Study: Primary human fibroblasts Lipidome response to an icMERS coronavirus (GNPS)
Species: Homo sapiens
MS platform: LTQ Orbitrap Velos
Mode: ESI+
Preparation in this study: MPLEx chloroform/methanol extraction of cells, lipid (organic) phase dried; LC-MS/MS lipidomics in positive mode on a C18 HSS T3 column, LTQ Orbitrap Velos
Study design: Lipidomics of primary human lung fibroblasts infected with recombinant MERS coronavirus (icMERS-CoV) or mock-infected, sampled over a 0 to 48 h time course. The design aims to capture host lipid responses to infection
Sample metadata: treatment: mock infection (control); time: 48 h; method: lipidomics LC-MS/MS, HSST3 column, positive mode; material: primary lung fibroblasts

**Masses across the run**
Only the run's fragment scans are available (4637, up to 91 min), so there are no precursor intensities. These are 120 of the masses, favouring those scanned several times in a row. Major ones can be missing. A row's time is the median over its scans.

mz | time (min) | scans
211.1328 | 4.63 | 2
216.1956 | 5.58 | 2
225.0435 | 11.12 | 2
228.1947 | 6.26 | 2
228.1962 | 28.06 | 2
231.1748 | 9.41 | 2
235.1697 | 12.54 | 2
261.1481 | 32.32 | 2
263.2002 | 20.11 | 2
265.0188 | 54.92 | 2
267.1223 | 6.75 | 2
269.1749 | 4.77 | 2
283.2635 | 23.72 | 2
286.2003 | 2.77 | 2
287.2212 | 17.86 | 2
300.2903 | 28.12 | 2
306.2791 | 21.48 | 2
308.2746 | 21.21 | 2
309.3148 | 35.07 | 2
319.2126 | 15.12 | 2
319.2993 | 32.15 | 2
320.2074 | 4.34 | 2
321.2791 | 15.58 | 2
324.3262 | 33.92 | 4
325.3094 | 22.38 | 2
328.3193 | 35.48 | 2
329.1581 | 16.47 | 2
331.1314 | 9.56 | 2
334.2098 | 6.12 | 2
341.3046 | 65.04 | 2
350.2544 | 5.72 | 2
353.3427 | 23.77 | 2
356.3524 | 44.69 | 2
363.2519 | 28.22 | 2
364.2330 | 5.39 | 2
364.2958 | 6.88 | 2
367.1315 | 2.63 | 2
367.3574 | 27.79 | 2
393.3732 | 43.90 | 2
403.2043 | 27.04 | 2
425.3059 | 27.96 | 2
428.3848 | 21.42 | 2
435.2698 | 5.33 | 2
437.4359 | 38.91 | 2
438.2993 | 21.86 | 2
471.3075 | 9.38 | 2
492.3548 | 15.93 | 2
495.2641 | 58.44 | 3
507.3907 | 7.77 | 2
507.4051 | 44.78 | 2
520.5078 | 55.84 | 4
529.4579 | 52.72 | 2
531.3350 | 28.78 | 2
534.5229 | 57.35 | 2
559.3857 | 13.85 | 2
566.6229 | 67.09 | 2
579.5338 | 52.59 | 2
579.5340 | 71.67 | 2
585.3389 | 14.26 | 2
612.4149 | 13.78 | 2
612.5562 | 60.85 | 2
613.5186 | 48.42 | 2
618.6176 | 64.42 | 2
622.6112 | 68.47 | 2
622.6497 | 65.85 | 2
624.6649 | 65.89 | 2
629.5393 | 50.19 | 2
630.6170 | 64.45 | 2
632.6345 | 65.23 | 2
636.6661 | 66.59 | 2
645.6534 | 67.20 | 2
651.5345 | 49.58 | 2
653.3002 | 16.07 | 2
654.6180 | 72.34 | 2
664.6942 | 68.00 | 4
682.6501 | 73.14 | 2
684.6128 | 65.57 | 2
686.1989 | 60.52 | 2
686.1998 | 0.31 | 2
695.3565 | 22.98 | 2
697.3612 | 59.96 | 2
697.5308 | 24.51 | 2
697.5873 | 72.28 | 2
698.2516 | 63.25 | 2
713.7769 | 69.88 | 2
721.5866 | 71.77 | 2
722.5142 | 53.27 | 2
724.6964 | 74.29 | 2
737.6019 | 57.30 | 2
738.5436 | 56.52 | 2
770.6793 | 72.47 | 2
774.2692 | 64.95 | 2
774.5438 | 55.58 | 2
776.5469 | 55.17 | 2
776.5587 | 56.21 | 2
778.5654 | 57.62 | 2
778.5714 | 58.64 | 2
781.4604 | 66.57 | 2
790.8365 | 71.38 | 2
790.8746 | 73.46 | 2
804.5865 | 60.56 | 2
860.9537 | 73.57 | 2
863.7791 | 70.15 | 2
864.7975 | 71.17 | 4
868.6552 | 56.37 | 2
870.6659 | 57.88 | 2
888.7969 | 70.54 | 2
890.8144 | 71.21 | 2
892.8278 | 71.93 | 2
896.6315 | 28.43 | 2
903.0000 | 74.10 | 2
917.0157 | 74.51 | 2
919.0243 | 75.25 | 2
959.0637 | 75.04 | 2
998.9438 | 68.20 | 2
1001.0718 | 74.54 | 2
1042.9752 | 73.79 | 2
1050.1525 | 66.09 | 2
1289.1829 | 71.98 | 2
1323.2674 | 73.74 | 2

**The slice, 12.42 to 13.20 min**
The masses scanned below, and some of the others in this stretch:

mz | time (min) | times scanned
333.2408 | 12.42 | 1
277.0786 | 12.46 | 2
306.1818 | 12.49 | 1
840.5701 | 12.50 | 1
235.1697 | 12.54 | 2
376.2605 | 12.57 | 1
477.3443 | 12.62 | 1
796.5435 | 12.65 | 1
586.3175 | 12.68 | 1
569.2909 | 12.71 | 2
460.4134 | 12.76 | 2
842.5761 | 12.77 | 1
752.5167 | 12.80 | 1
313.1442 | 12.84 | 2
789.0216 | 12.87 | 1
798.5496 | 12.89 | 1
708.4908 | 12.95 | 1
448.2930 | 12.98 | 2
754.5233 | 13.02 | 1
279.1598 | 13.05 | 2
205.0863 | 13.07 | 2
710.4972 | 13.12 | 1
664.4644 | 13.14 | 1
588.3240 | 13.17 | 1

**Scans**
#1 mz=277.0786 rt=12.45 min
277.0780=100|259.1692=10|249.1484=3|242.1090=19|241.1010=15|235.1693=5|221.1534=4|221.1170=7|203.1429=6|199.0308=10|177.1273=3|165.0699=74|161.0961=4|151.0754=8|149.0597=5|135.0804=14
Mass differences fit HCl to 241.1010, C6H6 to 199.0308. Ranked ion formulas (unconfirmed): C16H15ClFO+ 0.15. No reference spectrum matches.

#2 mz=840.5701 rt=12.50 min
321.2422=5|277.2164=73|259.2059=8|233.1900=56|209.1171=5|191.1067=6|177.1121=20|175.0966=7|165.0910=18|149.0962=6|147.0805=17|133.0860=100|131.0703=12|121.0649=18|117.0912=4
Tentatively Triton X-100.14, CC(C)(C)CC(C)(C)c1ccc(OCCOCCOCCOCCOCCOCCOCCOCCOCCOCCOCCOCCOCCOCCO)cc1 or a related isomer (C42H78O15, [M+NH4]+). Estimated probability 0.51.
Chance of each structure for C42H78O15 [M+NH4]+:
- 0.35 Triton X-100.14, CC(C)(C)CC(C)(C)c1ccc(OCCOCCOCCOCCOCCOCCOCCOCCOCCOCCOCCOCCOCCOCCO)cc1
- 0.15 CCCCCCCCc1ccc(OCCOCCOCCOCCOCCOCCOCCOCCOCCOCCOCCOCCOCCOCCO)cc1
- 0.50 something else

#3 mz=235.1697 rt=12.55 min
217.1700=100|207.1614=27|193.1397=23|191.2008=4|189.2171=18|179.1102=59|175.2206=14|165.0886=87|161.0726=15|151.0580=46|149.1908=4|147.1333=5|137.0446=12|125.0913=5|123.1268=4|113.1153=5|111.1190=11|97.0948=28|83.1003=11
Ion formula C15H23O2+; adduct and structure open. A better scan would help confirm this. Some main peaks are unassigned, so the spectrum may be mixed.

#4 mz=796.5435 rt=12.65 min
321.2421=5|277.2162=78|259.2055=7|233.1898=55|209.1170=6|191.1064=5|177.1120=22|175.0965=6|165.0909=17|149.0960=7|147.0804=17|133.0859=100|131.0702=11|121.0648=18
Tentatively Triton X-100.13, CC(C)(C)CC(C)(C)c1ccc(OCCOCCOCCOCCOCCOCCOCCOCCOCCOCCOCCOCCOCCO)cc1 or a related isomer (C40H74O14, [M+NH4]+). Estimated probability 0.51.
Chance of each structure for C40H74O14 [M+NH4]+:
- 0.36 Triton X-100.13, CC(C)(C)CC(C)(C)c1ccc(OCCOCCOCCOCCOCCOCCOCCOCCOCCOCCOCCOCCOCCO)cc1
- 0.13 CCCCCCCCc1ccc(OCCOCCOCCOCCOCCOCCOCCOCCOCCOCCOCCOCCOCCO)cc1
- 0.51 something else

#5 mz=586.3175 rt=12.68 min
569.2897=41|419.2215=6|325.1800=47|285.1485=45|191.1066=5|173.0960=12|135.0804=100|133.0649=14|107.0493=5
Mass differences fit NH3 to 569.2897. Tentatively CC(C)(c1ccc(O)cc1)c1ccc(OCC(O)COc2ccc(C(C)(C)c3ccc(OCC4CO4)cc3)cc2)cc1 or a related isomer (C36H40O6, [M+NH4]+). Estimated probability 0.50. Class: Benzene and substituted derivatives.
Chance of each structure for C36H40O6 [M+NH4]+:
- 0.22 CC(C)(c1ccc(O)cc1)c1ccc(OCC(O)COc2ccc(C(C)(C)c3ccc(OCC4CO4)cc3)cc2)cc1
- 0.22 CC1(C)c2ccc(cc2)OCC(O)COc2ccc(cc2)C(C)(C)c2ccc(cc2)OCC(O)COc2ccc1cc2
- 0.56 something else

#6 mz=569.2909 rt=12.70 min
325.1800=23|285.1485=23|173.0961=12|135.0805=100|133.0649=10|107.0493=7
Elutes with scan 5, and the two masses fit one molecule, C36H40O6, as [M+NH4]+ there and [M+H]+ here. Tentatively CC(C)(c1ccc(O)cc1)c1ccc(OCC(O)COc2ccc(C(C)(C)c3ccc(OCC4CO4)cc3)cc2)cc1 or a related isomer (C36H40O6, [M+H]+). Estimated probability 0.51. Class: Benzene and substituted derivatives.

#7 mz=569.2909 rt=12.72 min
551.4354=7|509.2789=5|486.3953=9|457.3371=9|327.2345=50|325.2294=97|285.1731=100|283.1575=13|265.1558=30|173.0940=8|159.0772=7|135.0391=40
Comes out with scan 5, and together they fit one molecule, C36H40O6, as [M+NH4]+ there and [M+H]+ here. That would make the ion C36H41O6+.
Chance of each structure for C36H40O6 [M+H]+:
- 0.22 CC1(C)c2ccc(cc2)OCC(O)COc2ccc(cc2)C(C)(C)c2ccc(cc2)OCC(O)COc2ccc1cc2
- 0.18 CC(C)(c1ccc(O)cc1)c1ccc(OCC(O)COc2ccc(C(C)(C)c3ccc(OCC4CO4)cc3)cc2)cc1
- 0.60 something else

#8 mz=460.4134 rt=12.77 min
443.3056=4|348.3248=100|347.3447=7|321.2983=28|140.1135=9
Ranked ion formulas (unconfirmed): C30H54NO2+ 0.34. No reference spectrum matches.

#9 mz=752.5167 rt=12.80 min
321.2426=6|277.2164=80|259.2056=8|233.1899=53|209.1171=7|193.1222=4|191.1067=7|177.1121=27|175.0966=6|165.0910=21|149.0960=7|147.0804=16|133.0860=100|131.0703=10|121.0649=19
Tentatively CC(C)(C)CC(C)(C)c1ccc(OCCOCCOCCOCCOCCOCCOCCOCCOCCOCCOCCOCCO)cc1 or a related isomer (C38H70O13, [M+NH4]+). Estimated probability 0.51.
Chance of each structure for C38H70O13 [M+NH4]+:
- 0.32 CC(C)(C)CC(C)(C)c1ccc(OCCOCCOCCOCCOCCOCCOCCOCCOCCOCCOCCOCCO)cc1
- 0.17 CCCCCCCCc1ccc(OCCOCCOCCOCCOCCOCCOCCOCCOCCOCCOCCOCCO)cc1
- 0.51 something else

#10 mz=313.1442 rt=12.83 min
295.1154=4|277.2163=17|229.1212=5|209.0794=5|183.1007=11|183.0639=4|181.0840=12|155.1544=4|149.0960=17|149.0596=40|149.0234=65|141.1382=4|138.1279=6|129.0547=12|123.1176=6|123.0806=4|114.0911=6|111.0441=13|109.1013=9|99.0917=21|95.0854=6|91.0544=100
Tentatively Benzyl butyl phthalate, CCCCOC(=O)c1ccccc1C(=O)OCc1ccccc1 or a related isomer (C19H20O4, [M+H]+). Estimated probability 0.67. Class: Benzene and substituted derivatives.
Chance of each structure for C19H20O4 [M+H]+:
- 0.43 Benzyl butyl phthalate, CCCCOC(=O)c1ccccc1C(=O)OCc1ccccc1
- 0.57 something else

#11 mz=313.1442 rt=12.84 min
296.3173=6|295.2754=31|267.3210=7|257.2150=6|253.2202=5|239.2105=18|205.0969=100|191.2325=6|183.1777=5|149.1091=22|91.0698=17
Ion formula C19H21O4+; adduct and structure open. A better scan would help confirm this. Some main peaks are unassigned, so the spectrum may be mixed.

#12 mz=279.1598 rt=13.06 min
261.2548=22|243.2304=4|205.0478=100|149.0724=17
Ion formula C16H23O4+; adduct and structure open. A better scan would help confirm this. Some main peaks are unassigned, so the spectrum may be mixed.

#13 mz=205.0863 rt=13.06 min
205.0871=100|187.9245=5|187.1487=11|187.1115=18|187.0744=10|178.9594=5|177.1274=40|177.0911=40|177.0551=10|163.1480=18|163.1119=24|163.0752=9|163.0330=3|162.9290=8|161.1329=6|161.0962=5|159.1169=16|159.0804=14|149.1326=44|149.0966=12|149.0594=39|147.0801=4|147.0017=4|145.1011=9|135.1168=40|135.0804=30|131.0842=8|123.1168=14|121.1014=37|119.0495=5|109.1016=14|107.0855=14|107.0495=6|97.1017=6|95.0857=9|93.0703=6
Mass differences fit H2O to 187.0744, CO to 177.0911, C2H4 to 177.0551, CH2O2 to 159.0804. Ion formula C12H13O3+; adduct and structure open.

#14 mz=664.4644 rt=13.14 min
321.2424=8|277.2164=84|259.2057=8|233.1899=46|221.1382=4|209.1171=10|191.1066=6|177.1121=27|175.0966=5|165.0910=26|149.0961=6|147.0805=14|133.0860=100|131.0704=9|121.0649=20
Tentatively Oxtoxynol-10, CC(C)(C)CC(C)(C)c1ccc(OCCOCCOCCOCCOCCOCCOCCOCCOCCOCCO)cc1 or a related isomer (C34H62O11, [M+NH4]+). Estimated probability 0.51.
Chance of each structure for C34H62O11 [M+NH4]+:
- 0.32 Oxtoxynol-10, CC(C)(C)CC(C)(C)c1ccc(OCCOCCOCCOCCOCCOCCOCCOCCOCCOCCO)cc1
- 0.09 CCCCCCCCc1ccc(OCCOCCOCCOCCOCCOCCOCCOCCOCCOCCO)cc1
- 0.03 CCCCCC(C)(C)c1ccc(OCCOCCOCCOCCOCCOCCOCCOCCOCCOCCO)cc1
- 0.56 something else

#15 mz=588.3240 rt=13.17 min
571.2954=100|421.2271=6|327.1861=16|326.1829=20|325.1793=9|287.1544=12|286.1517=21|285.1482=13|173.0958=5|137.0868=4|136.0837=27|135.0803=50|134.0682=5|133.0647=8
Mass differences fit NH3 to 571.2954. Ranked ion formulas (unconfirmed): C31H46N3O8+ 0.18. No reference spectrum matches.

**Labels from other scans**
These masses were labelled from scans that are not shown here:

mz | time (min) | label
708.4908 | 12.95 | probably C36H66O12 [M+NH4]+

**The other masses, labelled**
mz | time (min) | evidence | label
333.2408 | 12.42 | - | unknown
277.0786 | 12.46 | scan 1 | unknown
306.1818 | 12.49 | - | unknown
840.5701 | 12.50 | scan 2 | tentatively Triton X-100.14 or an isomer, C42H78O15 [M+NH4]+, usually a lab contaminant
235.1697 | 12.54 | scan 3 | probably C15H23O2+ (the spectrum may be mixed)
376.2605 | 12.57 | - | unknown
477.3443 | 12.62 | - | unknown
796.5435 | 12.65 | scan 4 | tentatively Triton X-100.13 or an isomer, C40H74O14 [M+NH4]+, usually a lab contaminant
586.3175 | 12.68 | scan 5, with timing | probably [M+NH4]+ of the molecule that gives 569.2909 (C36H40O6), usually a lab contaminant
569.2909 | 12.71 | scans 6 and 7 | tentatively CC(C)(c1ccc(O)cc1)c1ccc(OCC(O)COc2ccc(C(C)(C)c3ccc(OCC4CO4)cc3)cc2)cc1 or an isomer, C36H40O6 [M+H]+, usually a lab contaminant
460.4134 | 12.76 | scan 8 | unknown
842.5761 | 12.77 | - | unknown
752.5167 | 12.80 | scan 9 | tentatively CC(C)(C)CC(C)(C)c1ccc(OCCOCCOCCOCCOCCOCCOCCOCCOCCOCCOCCOCCO)cc1 or an isomer, C38H70O13 [M+NH4]+, usually a lab contaminant
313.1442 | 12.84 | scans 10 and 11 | tentatively Benzyl butyl phthalate or an isomer, C19H20O4 [M+H]+, usually a lab contaminant
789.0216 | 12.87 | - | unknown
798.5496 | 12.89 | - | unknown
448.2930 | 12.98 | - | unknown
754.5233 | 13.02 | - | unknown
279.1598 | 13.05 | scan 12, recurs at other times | probably C16H23O4+ (the spectrum may be mixed) (perhaps background, or a peak's tail)
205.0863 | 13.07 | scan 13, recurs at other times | probably C12H13O3+ (perhaps background, or a peak's tail)
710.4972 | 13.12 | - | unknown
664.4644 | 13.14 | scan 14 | tentatively Oxtoxynol-10 or an isomer, C34H62O11 [M+NH4]+, usually a lab contaminant
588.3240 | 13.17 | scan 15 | unknown

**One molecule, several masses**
- At 12.71 min, 2 masses probably come from one molecule, tentatively CC(C)(c1ccc(O)cc1)c1ccc(OCC(O)COc2ccc(C(C)(C)c3ccc(OCC4CO4)cc3)cc2)cc1 or an isomer (C36H40O6), usually a lab contaminant: 569.2909 [M+H]+ and 586.3175 [M+NH4]+.